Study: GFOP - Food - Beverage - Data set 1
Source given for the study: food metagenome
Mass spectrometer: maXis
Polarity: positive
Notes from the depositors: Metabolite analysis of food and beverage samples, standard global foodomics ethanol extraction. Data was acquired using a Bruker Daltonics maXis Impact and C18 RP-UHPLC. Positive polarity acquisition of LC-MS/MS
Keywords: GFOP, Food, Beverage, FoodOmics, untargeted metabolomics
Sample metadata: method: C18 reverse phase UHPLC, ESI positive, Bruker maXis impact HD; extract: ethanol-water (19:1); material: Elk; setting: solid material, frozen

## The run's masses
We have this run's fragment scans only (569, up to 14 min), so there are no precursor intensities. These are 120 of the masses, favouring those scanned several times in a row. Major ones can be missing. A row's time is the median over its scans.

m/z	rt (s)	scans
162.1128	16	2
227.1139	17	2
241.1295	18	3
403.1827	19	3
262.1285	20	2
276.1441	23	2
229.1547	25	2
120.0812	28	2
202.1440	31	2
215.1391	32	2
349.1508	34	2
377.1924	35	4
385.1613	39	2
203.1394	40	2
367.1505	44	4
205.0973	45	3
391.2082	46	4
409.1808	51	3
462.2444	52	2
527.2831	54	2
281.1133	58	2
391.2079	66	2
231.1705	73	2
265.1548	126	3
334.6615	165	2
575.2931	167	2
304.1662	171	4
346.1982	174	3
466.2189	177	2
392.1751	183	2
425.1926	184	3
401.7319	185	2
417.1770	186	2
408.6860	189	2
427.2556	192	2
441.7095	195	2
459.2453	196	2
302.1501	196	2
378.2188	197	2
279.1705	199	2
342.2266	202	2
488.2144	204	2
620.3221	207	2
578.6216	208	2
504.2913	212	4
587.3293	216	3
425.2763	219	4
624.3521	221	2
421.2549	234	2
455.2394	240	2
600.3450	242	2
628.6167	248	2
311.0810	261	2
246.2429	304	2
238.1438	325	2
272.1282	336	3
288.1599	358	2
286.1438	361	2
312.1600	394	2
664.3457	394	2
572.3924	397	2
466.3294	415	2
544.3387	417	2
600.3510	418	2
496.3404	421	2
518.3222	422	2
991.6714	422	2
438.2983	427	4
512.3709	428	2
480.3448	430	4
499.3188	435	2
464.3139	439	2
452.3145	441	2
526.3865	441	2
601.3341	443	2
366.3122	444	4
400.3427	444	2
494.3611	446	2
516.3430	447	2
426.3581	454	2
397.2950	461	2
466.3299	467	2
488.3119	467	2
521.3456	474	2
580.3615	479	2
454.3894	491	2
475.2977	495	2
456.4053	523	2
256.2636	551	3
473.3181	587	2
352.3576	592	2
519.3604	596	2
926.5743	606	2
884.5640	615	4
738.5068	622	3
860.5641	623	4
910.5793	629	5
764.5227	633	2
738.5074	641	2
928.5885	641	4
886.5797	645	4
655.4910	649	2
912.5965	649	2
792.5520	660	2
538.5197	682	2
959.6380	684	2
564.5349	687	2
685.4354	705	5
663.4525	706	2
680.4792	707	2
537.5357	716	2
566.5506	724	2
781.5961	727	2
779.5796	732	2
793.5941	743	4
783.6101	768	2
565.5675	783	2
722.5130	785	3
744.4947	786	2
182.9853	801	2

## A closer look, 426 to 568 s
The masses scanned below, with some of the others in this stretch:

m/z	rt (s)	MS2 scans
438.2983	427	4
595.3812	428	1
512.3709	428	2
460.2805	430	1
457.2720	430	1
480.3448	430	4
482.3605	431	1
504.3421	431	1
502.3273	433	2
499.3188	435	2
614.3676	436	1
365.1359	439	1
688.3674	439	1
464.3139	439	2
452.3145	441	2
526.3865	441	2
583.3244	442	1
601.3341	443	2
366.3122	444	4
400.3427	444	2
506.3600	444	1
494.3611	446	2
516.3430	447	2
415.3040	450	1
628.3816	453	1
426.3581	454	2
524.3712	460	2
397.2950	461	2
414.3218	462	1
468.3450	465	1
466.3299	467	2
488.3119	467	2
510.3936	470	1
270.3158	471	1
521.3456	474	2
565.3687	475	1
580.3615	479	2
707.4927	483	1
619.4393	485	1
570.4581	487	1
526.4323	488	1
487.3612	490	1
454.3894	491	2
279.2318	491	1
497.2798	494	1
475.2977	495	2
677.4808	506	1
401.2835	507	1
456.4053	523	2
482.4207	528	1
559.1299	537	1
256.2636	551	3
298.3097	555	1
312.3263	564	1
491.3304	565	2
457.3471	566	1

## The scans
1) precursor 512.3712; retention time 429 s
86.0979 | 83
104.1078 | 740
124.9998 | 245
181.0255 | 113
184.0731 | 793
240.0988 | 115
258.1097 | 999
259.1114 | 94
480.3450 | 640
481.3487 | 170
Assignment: Ion C25H55NO7P+, likely [M+H]+ of C25H54NO7P; structure open. (p = 0.99). Class: Glycerophospholipids.
Ranked candidates for C25H54NO7P [M+H]+: 1-O-(2-methoxyhexadecyl)-glycerol-3-phosphocholine, CCCCCCCCCCCCCCC(COCC(O)COP(=O)([O-])OCC[N+](C)(C)C)OC: 23%; CCCCCCCCCCCCCCCC(OC)OCC(O)COP(=O)([O-])OCC[N+](C)(C)C (in silico): 13%; not listed: 64%
Peak assignments: m/z 480.3450 C24H51NO6P+ loss of CH4O; m/z 184.0731 C5H15NO4P+; m/z 181.0255 C5H10O5P+; m/z 124.9998 C2H6O4P+; m/z 104.1078 C5H14NO+

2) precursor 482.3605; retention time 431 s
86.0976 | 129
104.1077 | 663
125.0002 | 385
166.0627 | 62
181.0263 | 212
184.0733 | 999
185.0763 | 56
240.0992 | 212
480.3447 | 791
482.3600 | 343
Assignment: Tentative: LPC O-16:0 (C24H52NO6P, [M+H]+). Branching and the place of the chain on the backbone are not determined. (ether lysophosphatidylcholine).
Peak assignments: m/z 482.3600 precursor; m/z 184.0733 C5H15NO4P+; m/z 166.0627 C5H13NO3P+; m/z 125.0002 C2H6O4P+; m/z 104.1077 C5H14NO+; m/z 86.0976 C5H12N+

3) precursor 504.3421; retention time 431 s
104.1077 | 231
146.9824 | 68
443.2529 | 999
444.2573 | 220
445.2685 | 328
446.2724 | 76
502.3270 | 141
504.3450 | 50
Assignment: Comes out with scan 2, and the two masses fit one molecule, C24H52NO6P, as [M+H]+ there and [M+Na]+ here. So this ion is probably C24H52NNaO6P+.

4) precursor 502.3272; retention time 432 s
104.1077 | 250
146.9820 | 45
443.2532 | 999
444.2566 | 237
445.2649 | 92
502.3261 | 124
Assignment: Ion C24H50NNaO6P+, likely [M+Na]+ of C24H50NO6P; structure open. (p = 0.99). Class: Glycerophospholipids.
Peak assignments: m/z 502.3261 precursor; m/z 443.2532 C21H41NaO6P+ loss of C3H9N; m/z 146.9820 C2H5NaO4P+; m/z 104.1077 C5H14NO+

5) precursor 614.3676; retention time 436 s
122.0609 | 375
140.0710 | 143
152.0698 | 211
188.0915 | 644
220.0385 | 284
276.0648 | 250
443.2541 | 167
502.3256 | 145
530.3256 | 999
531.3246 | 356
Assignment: Low-mass fragments fit 140.0710 C7H10NO2+, 122.0609 C7H8NO+. Formula: undetermined. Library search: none.

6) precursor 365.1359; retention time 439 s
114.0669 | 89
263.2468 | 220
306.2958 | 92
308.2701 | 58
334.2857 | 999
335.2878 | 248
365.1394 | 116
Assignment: Composition C20H22NaO5+; not identified further. This ion alone may not settle the call. Much of the strong signal is not assigned to this ion.

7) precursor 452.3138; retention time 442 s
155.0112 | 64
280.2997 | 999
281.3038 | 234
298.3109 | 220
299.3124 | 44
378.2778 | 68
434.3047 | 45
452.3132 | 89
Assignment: Tentatively the lipid LPE O-17:1 (C22H46NO6P, [M+H]+). (p = 0.63).
Peak assignments: m/z 452.3132 precursor; m/z 434.3047 C22H45NO5P+ loss of H2O; m/z 378.2778 C19H41NO4P+ loss of C3H6O2; m/z 298.3109 C19H40NO+ loss of C3H7O5P; m/z 280.2997 C19H38N+ loss of C3H9O6P; m/z 155.0112 C3H8O5P+

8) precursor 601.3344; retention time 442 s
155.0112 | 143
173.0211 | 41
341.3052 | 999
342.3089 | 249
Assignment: Probably LPI 18:0, C27H53O12P, as [M+H]+. (p = 0.78).
Peak assignments: m/z 341.3052 C21H41O3+; m/z 173.0211 C3H10O6P+; m/z 155.0112 C3H8O5P+

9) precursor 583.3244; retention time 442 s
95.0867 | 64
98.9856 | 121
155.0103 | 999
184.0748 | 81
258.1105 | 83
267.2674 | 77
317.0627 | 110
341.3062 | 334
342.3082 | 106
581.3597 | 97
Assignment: Tentatively the lipid LPI 18:0 (C27H53O12P, [M+H-H2O]+). This scan alone may not settle the call. (p = 0.70).
Peak assignments: m/z 341.3062 C21H41O3+; m/z 155.0103 C3H8O5P+; m/z 95.0867 C7H11+

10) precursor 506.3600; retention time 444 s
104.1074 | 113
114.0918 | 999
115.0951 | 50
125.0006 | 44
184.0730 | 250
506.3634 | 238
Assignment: Tentatively the lipid LPC O-18:2 (C26H52NO6P, [M+H]+). (p = 0.58).
Peak assignments: m/z 506.3634 precursor; m/z 184.0730 C5H15NO4P+; m/z 125.0006 C2H6O4P+; m/z 114.0918 C6H12NO+; m/z 104.1074 C5H14NO+

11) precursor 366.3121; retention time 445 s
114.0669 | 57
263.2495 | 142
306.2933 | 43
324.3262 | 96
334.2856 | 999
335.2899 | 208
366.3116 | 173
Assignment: Tentative composition C21H40N3O2+. (p = 0.77).
Peak assignments: m/z 366.3116 precursor; m/z 334.2856 C20H36N3O+ loss of CH4O; m/z 263.2495 C17H31N2+ loss of C4H9NO2; m/z 114.0669 C4H8N3O+

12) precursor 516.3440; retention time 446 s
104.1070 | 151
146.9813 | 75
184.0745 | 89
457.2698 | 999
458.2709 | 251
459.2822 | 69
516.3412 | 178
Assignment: Ion C25H52NNaO6P+, likely [M+Na]+ of C25H52NO6P; structure open. (p = 0.90). Class: Glycerophospholipids.
Peak assignments: m/z 516.3412 precursor; m/z 457.2698 C22H43NaO6P+ loss of C3H9N; m/z 146.9813 C2H5NaO4P+; m/z 104.1070 C5H14NO+

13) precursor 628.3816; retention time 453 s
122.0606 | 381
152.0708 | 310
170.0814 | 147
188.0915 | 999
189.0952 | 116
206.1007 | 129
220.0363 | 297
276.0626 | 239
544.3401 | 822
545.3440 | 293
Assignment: Low-mass fragments fit 170.0814 C8H12NO3+, 152.0708 C8H10NO2+, 122.0606 C7H8NO+. Formula: undetermined. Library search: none.

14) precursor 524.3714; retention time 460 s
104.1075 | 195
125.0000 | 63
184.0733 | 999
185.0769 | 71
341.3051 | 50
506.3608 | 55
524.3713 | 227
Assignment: LPC 18:0, C26H54NO7P, [M+H]+; lysophosphatidylcholine by its class-specific fragments.
Peak assignments: m/z 524.3713 precursor; m/z 506.3608 C26H53NO6P+ loss of H2O; m/z 341.3051 C21H41O3+ loss of C5H14NO4P; m/z 184.0733 C5H15NO4P+; m/z 125.0000 C2H6O4P+; m/z 104.1075 C5H14NO+

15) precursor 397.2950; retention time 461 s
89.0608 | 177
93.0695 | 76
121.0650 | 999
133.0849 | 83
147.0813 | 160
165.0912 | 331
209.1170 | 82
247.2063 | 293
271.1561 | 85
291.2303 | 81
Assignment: Ion C23H41O5+, likely [M+H]+ of C23H40O5; structure open. (p = 0.96).
Ranked candidates for C23H40O5 [M+H]+: CCCCCCC(C)(C)c1ccc(OCCOCCOCCOCCO)cc1: 25%; nonoxynol 4, CCCCCCCCCc1ccc(OCCOCCOCCOCCO)cc1: 19%; not listed: 56%
Peak assignments: m/z 247.2063 C17H27O+ loss of C6H14O4; m/z 209.1170 C12H17O3+ loss of C11H24O2; m/z 165.0912 C10H13O2+; m/z 147.0813 C10H11O+; m/z 121.0650 C8H9O+; m/z 93.0695 C7H9+

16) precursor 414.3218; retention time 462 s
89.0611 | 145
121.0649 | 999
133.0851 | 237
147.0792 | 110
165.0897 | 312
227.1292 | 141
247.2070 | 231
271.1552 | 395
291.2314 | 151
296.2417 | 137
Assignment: Appears at about the same time as scan 15, and the two masses fit one molecule, C23H40O5, as [M+H]+ there and [M+NH4]+ here. So this ion is probably C23H44NO5+.
Peak assignments: m/z 271.1552 C14H23O5+ loss of C9H21N; m/z 227.1292 C12H19O4+ loss of C11H25NO; m/z 121.0649 C8H9O+

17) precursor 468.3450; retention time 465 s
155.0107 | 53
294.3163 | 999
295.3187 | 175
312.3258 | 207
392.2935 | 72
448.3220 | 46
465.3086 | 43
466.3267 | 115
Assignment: Probably LPE O-18:0, C23H50NO6P, as [M+H]+. (p = 0.89).
Peak assignments: m/z 392.2935 C20H43NO4P+ loss of C3H8O2; m/z 312.3258 C20H42NO+ loss of C3H9O5P; m/z 294.3163 C20H40N+; m/z 155.0107 C3H8O5P+

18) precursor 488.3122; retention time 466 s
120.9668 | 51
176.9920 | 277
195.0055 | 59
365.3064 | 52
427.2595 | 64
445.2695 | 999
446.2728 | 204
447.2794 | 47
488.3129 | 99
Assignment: Probably LPE O-18:1, C23H48NO6P, as [M+Na]+. (p = 0.72).
Peak assignments: m/z 488.3129 precursor; m/z 445.2695 C21H43NaO6P+ loss of C2H5N; m/z 427.2595 C21H41NaO5P+ loss of C2H7NO; m/z 176.9920 C3H7NaO5P+

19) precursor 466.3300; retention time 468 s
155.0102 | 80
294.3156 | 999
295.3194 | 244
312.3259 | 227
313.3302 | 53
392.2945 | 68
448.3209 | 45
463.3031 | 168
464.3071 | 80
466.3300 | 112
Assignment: Elutes with scan 18, and together they fit one molecule, C23H48NO6P, as [M+Na]+ there and [M+H]+ here. The ion is then C23H49NO6P+.
Ranked candidates for C23H48NO6P [M+H]+: CCCCCCCCC=CCCCCCCCCNCCOP(=O)(O)OCC(O)CO (in silico): 9%; not listed: 91%
Peak assignments: m/z 466.3300 precursor; m/z 448.3209 C23H47NO5P+ loss of H2O; m/z 392.2945 C20H43NO4P+ loss of C3H6O2; m/z 312.3259 C20H42NO+ loss of C3H7O5P; m/z 294.3156 C20H40N+ loss of C3H9O6P; m/z 155.0102 C3H8O5P+

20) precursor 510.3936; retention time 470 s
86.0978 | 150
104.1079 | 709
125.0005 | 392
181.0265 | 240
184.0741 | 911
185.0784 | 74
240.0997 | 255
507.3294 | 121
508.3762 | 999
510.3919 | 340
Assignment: Composition C26H57NO6P+; not identified further. (p = 1.00). Class: Glycerophospholipids.
Peak assignments: m/z 510.3919 precursor; m/z 240.0997 C8H19NO5P+; m/z 184.0741 C5H15NO4P+; m/z 181.0265 C5H10O5P+; m/z 125.0005 C2H6O4P+; m/z 104.1079 C5H14NO+

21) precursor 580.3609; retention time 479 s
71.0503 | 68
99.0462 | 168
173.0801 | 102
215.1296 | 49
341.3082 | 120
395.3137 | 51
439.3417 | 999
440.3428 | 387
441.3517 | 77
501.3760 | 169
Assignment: Tentative composition C28H55NO9P+. This scan alone may not settle the call. (p = 0.89).
Peak assignments: m/z 441.3517 C26H50O3P+ loss of C2H5NO6; m/z 439.3417 C26H47O5+ loss of C2H8NO4P; m/z 71.0503 C4H7O+

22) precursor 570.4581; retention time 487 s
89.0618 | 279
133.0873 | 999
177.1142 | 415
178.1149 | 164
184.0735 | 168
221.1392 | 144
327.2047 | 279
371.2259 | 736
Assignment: Tentative composition C29H64NO9+. This scan alone may not settle the call.

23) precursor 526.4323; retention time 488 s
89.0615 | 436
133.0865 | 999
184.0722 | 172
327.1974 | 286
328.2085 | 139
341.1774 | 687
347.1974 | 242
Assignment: Composition C27H60NO8+; not identified further. This scan alone may not settle the call.

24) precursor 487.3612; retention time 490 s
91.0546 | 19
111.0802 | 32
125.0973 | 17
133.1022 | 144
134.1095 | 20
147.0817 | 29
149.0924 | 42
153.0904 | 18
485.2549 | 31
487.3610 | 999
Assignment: Ion C25H52NaO7+, likely [M+Na]+ of C25H52O7; structure open. This ion alone may not settle the call. (p = 0.86).
Peak assignments: m/z 487.3610 precursor; m/z 147.0817 C10H11O+; m/z 134.1095 C10H14+•; m/z 133.1022 C10H13+; m/z 125.0973 C8H13O+; m/z 111.0802 C7H11O+; m/z 91.0546 C7H7+

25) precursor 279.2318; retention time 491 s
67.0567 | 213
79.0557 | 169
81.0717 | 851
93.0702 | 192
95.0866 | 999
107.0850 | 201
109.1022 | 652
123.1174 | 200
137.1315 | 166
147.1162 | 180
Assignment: Composition C18H31O2+; not identified further. This scan alone may not settle the call. (p = 0.98).
Peak assignments: m/z 147.1162 C11H15+ loss of C7H16O2; m/z 123.1174 C9H15+ loss of C9H16O2; m/z 109.1022 C8H13+ loss of C10H18O2; m/z 107.0850 C8H11+ loss of C10H20O2; m/z 95.0866 C7H11+ loss of C11H20O2; m/z 93.0702 C7H9+ loss of C11H22O2

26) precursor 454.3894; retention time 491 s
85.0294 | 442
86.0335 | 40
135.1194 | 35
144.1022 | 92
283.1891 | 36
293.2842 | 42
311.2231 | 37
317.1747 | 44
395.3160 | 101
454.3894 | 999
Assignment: [M+H]+ of CAR 20:1, C27H51NO4 (rule-based lipid annotation). Double-bond position and branching are not determined.
Peak assignments: m/z 454.3894 precursor; m/z 395.3160 C24H43O4+ loss of C3H9N; m/z 311.2231 C18H31O4+ loss of C9H21N; m/z 293.2842 C20H37O+ loss of C7H15NO3; m/z 144.1022 C7H14NO2+; m/z 85.0294 C4H5O2+

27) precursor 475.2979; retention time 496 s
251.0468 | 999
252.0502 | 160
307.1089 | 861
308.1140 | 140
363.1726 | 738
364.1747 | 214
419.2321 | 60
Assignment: Ion C28H44O4P+, likely [M+H]+ of C28H43O4P; structure open. (p = 0.90). Class: Organic phosphoric acids and derivatives.
Peak assignments: m/z 363.1726 C20H28O4P+ loss of C8H16; m/z 251.0468 C12H12O4P+

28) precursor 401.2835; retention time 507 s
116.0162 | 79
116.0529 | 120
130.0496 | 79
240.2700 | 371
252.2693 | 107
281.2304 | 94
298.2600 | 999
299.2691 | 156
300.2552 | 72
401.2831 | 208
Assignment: Ion C21H41N2O3S+, likely [M+H]+ of C21H40N2O3S; structure open.

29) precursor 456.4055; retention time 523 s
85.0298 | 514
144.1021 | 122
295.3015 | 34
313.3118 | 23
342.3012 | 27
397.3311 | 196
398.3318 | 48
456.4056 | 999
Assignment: acylcarnitine; CAR 20:0; C27H53NO4; [M+H]+.
Peak assignments: m/z 456.4056 precursor; m/z 397.3311 C24H45O4+ loss of C3H9N; m/z 342.3012 C20H40NO3+ loss of C7H14O; m/z 313.3118 C20H41O2+ loss of C7H13NO2; m/z 144.1021 C7H14NO2+

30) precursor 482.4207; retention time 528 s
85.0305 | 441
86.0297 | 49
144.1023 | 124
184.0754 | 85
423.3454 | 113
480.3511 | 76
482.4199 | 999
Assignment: Composition C29H56NO4+; not identified further. This scan alone may not settle the call.

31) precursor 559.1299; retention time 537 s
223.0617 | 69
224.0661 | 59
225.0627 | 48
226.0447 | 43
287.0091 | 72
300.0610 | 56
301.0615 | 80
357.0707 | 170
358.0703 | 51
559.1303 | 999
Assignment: Likely siloxane background ion. This scan alone may not settle the call. (p = 0.93)

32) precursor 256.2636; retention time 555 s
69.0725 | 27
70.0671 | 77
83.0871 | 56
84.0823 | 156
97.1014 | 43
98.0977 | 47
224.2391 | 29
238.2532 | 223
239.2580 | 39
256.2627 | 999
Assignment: Composition C16H34NO+; not identified further. This scan alone may not settle the call.

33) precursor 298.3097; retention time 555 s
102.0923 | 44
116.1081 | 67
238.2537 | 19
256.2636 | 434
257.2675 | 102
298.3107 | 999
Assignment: Ion C19H40NO+, likely [M+H]+ of C19H39NO; structure open. (p = 0.99). Class: Fatty Acyls.
Ranked candidates for C19H39NO [M+H]+: Hexadecanoic acid propylamide, CCCCCCCCCCCCCCCC(=O)NCCC: 15%; Palmitoylisopropylamide, CCCCCCCCCCCCCCCC(=O)NC(C)C: 9%; not listed: 76%
Peak assignments: m/z 298.3107 precursor; m/z 256.2636 C16H34NO+ loss of C3H6; m/z 238.2537 C16H32N+ loss of C3H8O; m/z 116.1081 C6H14NO+ loss of C13H26; m/z 102.0923 C5H12NO+ loss of C14H28

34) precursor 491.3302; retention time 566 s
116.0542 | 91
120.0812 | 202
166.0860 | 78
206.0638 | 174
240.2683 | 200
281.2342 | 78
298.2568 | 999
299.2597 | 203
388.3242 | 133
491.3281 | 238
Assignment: Ion C28H47N2O3S+, likely [M+H]+ of C28H46N2O3S; structure open. (p = 0.99). Class: Carboxylic acids and derivatives.
Ranked candidates for C28H46N2O3S [M+H]+: CCCCCCCCCCCCCCCC1NC(C(=O)NC(Cc2ccccc2)C(=O)O)CS1 (in silico): 19%; not listed: 81%
Peak assignments: m/z 491.3281 precursor; m/z 298.2568 C18H36NS+ loss of C10H11NO3; m/z 240.2683 C16H34N+; m/z 206.0638 C11H12NOS+; m/z 166.0860 C9H12NO2+; m/z 120.0812 C8H10N+

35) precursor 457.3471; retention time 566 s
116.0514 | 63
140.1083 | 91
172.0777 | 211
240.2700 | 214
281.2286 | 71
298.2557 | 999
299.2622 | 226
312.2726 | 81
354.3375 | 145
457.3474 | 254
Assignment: Ion C25H49N2O3S+, likely [M+H]+ of C25H48N2O3S; structure open.

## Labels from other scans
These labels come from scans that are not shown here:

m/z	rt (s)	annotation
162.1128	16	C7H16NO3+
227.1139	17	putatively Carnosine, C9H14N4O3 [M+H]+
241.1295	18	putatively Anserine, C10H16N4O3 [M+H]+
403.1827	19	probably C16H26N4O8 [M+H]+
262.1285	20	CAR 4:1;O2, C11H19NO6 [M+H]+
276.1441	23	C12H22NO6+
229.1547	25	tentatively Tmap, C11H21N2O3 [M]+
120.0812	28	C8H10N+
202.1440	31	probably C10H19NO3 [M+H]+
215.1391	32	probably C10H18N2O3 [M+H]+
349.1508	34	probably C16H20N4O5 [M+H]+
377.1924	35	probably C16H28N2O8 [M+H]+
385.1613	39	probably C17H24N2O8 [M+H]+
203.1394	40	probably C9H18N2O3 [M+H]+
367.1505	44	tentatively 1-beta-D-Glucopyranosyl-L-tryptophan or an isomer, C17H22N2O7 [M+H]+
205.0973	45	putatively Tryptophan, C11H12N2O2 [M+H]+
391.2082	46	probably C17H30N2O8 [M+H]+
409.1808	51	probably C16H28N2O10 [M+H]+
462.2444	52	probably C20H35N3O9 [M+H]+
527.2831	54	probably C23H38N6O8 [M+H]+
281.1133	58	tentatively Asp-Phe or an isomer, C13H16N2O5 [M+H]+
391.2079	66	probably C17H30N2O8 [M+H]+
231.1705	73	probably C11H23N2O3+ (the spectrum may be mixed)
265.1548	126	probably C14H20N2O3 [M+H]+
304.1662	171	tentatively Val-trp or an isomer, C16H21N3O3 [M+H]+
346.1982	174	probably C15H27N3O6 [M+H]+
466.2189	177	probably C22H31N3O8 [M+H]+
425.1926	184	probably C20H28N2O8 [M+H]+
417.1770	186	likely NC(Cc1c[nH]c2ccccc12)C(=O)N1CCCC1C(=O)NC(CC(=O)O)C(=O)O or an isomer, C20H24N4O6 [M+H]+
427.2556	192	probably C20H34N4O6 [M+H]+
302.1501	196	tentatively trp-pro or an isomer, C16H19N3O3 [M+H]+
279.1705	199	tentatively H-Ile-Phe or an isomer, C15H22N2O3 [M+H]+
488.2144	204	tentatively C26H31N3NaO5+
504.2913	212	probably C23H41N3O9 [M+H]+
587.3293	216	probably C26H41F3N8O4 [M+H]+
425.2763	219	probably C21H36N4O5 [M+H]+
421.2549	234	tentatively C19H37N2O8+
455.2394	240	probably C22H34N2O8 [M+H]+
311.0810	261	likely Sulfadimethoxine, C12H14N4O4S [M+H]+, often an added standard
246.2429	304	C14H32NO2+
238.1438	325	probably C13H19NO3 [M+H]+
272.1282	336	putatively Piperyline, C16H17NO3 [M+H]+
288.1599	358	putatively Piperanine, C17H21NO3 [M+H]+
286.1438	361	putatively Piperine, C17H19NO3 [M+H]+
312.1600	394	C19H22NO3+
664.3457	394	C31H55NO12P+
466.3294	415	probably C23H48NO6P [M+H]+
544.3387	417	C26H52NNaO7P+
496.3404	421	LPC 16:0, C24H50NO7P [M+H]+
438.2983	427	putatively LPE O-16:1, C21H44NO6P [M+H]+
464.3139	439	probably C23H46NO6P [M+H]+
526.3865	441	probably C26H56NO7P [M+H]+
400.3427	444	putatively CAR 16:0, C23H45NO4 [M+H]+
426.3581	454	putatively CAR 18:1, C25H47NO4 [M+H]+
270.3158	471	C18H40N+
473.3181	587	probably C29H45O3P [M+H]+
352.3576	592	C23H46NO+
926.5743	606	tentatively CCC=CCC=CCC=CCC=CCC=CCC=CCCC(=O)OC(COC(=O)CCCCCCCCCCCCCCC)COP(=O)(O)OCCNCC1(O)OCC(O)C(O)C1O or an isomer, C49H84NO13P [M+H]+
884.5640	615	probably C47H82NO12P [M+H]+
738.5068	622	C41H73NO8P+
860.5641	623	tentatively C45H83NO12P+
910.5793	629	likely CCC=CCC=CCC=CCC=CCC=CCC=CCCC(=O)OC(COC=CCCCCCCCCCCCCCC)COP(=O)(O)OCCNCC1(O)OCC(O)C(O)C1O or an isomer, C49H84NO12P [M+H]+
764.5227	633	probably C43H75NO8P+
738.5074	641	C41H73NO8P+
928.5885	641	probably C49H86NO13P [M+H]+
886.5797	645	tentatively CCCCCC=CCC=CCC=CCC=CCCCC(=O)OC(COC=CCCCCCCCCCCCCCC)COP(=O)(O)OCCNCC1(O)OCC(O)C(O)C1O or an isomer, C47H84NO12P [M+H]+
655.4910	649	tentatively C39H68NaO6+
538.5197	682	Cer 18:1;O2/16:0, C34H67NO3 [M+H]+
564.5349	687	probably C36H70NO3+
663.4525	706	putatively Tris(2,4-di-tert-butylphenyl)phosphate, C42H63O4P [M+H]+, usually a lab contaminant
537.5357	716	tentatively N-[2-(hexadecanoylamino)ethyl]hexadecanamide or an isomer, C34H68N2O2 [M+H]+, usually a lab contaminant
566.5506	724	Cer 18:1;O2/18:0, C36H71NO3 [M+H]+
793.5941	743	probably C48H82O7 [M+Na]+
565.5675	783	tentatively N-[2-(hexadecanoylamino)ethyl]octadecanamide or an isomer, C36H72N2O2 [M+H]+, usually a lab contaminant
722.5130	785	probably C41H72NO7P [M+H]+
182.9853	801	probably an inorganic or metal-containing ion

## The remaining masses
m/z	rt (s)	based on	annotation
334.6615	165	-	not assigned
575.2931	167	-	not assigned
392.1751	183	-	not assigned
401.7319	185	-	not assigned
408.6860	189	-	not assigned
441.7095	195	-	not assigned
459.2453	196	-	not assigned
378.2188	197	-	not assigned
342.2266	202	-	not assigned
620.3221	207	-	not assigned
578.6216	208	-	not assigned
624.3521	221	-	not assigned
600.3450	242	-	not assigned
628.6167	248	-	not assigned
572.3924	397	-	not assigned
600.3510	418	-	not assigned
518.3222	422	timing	probably [M+Na]+ of the molecule that gives 496.3404 (LPC 16:0)
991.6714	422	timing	probably [2M+H]+ of the molecule that gives 496.3404 (LPC 16:0)
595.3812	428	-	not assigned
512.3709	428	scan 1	probably C25H54NO7P [M+H]+
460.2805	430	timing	probably [M+Na]+ of the molecule that gives 438.2983 (putatively LPE O-16:1)
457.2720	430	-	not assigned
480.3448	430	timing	probably [M+H]+ of the molecule that gives 502.3273 (C24H50NO6P)
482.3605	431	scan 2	tentatively LPC O-16:0 or an isomer, C24H52NO6P [M+H]+
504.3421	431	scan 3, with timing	probably [M+Na]+ of the molecule that gives 482.3605 (tentatively LPC O-16:0 or an isomer)
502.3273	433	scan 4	probably C24H50NO6P [M+Na]+
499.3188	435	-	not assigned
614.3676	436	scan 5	not assigned
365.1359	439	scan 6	probably C20H22NaO5+ (the spectrum may be mixed)
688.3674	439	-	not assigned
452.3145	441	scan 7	tentatively LPE O-17:1, C22H46NO6P [M+H]+
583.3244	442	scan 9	tentatively LPI 18:0, C27H53O12P [M+H-H2O]+
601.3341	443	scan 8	likely LPI 18:0, C27H53O12P [M+H]+
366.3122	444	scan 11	tentatively C21H40N3O2+
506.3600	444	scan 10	tentatively LPC O-18:2, C26H52NO6P [M+H]+
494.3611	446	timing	probably [M+H]+ of the molecule that gives 516.3430 (C25H52NO6P)
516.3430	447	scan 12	probably C25H52NO6P [M+Na]+
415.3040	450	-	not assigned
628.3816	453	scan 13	not assigned
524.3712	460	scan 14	LPC 18:0, C26H54NO7P [M+H]+
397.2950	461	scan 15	probably C23H40O5 [M+H]+
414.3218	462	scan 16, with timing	probably [M+NH4]+ of the molecule that gives 397.2950 (C23H40O5)
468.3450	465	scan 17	likely LPE O-18:0, C23H50NO6P [M+H]+
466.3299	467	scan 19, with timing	probably [M+H]+ of the molecule that gives 488.3119 (likely LPE O-18:1)
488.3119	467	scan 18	likely LPE O-18:1, C23H48NO6P [M+Na]+
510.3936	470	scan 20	C26H57NO6P+
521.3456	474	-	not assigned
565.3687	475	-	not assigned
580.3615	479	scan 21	tentatively C28H55NO9P+
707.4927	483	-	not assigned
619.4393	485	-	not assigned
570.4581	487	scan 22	tentatively C29H64NO9+
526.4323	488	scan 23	probably C27H60NO8+
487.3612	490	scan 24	probably C25H52O7 [M+Na]+
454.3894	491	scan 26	CAR 20:1, C27H51NO4 [M+H]+
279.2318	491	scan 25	probably C18H31O2+
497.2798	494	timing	probably [M+Na]+ of the molecule that gives 475.2977 (C28H43O4P)
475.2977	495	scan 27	probably C28H43O4P [M+H]+
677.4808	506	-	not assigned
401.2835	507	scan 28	probably C21H40N2O3S [M+H]+
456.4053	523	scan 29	CAR 20:0, C27H53NO4 [M+H]+
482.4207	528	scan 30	probably C29H56NO4+
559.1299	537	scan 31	probably a siloxane background ion
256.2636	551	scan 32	probably C16H34NO+
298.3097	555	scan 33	probably C19H39NO [M+H]+
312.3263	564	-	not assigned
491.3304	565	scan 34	probably C28H46N2O3S [M+H]+
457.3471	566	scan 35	probably C25H48N2O3S [M+H]+
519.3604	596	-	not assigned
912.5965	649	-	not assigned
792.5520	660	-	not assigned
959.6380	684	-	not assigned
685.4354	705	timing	probably [M+Na]+ of the molecule that gives 663.4525 (putatively Tris(2,4-di-tert-butylphenyl)phosphate), usually a lab contaminant
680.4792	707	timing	probably [M+NH4]+ of the molecule that gives 663.4525 (putatively Tris(2,4-di-tert-butylphenyl)phosphate), usually a lab contaminant
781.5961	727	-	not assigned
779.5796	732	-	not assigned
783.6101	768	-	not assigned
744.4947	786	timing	probably [M+Na]+ of the molecule that gives 722.5130 (C41H72NO7P)

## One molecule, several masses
- At 421 s, 3 masses probably come from one molecule, LPC 16:0 (C24H50NO7P): 496.3404 [M+H]+, 518.3222 [M+Na]+ and 991.6714 [2M+H]+.
- At 427 s, 2 masses probably come from one molecule, putatively LPE O-16:1 (C21H44NO6P): 438.2983 [M+H]+ and 460.2805 [M+Na]+.
- At 431 s, 2 masses probably come from one molecule, tentatively LPC O-16:0 or an isomer (C24H52NO6P): 482.3605 [M+H]+ and 504.3421 [M+Na]+.
- At 433 s, 2 masses probably come from one molecule, C24H50NO6P: 502.3273 [M+Na]+ and 480.3448 [M+H]+.
- At 447 s, 2 masses probably come from one molecule, C25H52NO6P: 516.3430 [M+Na]+ and 494.3611 [M+H]+.
- At 461 s, 2 masses probably come from one molecule, C23H40O5: 397.2950 [M+H]+ and 414.3218 [M+NH4]+.
- At 467 s, 2 masses probably come from one molecule, likely LPE O-18:1 (C23H48NO6P): 488.3119 [M+Na]+ and 466.3299 [M+H]+.
- At 495 s, 2 masses probably come from one molecule, C28H43O4P: 475.2977 [M+H]+ and 497.2798 [M+Na]+.
- At 706 s, 3 masses probably come from one molecule, putatively Tris(2,4-di-tert-butylphenyl)phosphate (C42H63O4P), usually a lab contaminant: 663.4525 [M+H]+, 685.4354 [M+Na]+ and 680.4792 [M+NH4]+.
- At 785 s, 2 masses probably come from one molecule, C41H72NO7P: 722.5130 [M+H]+ and 744.4947 [M+Na]+.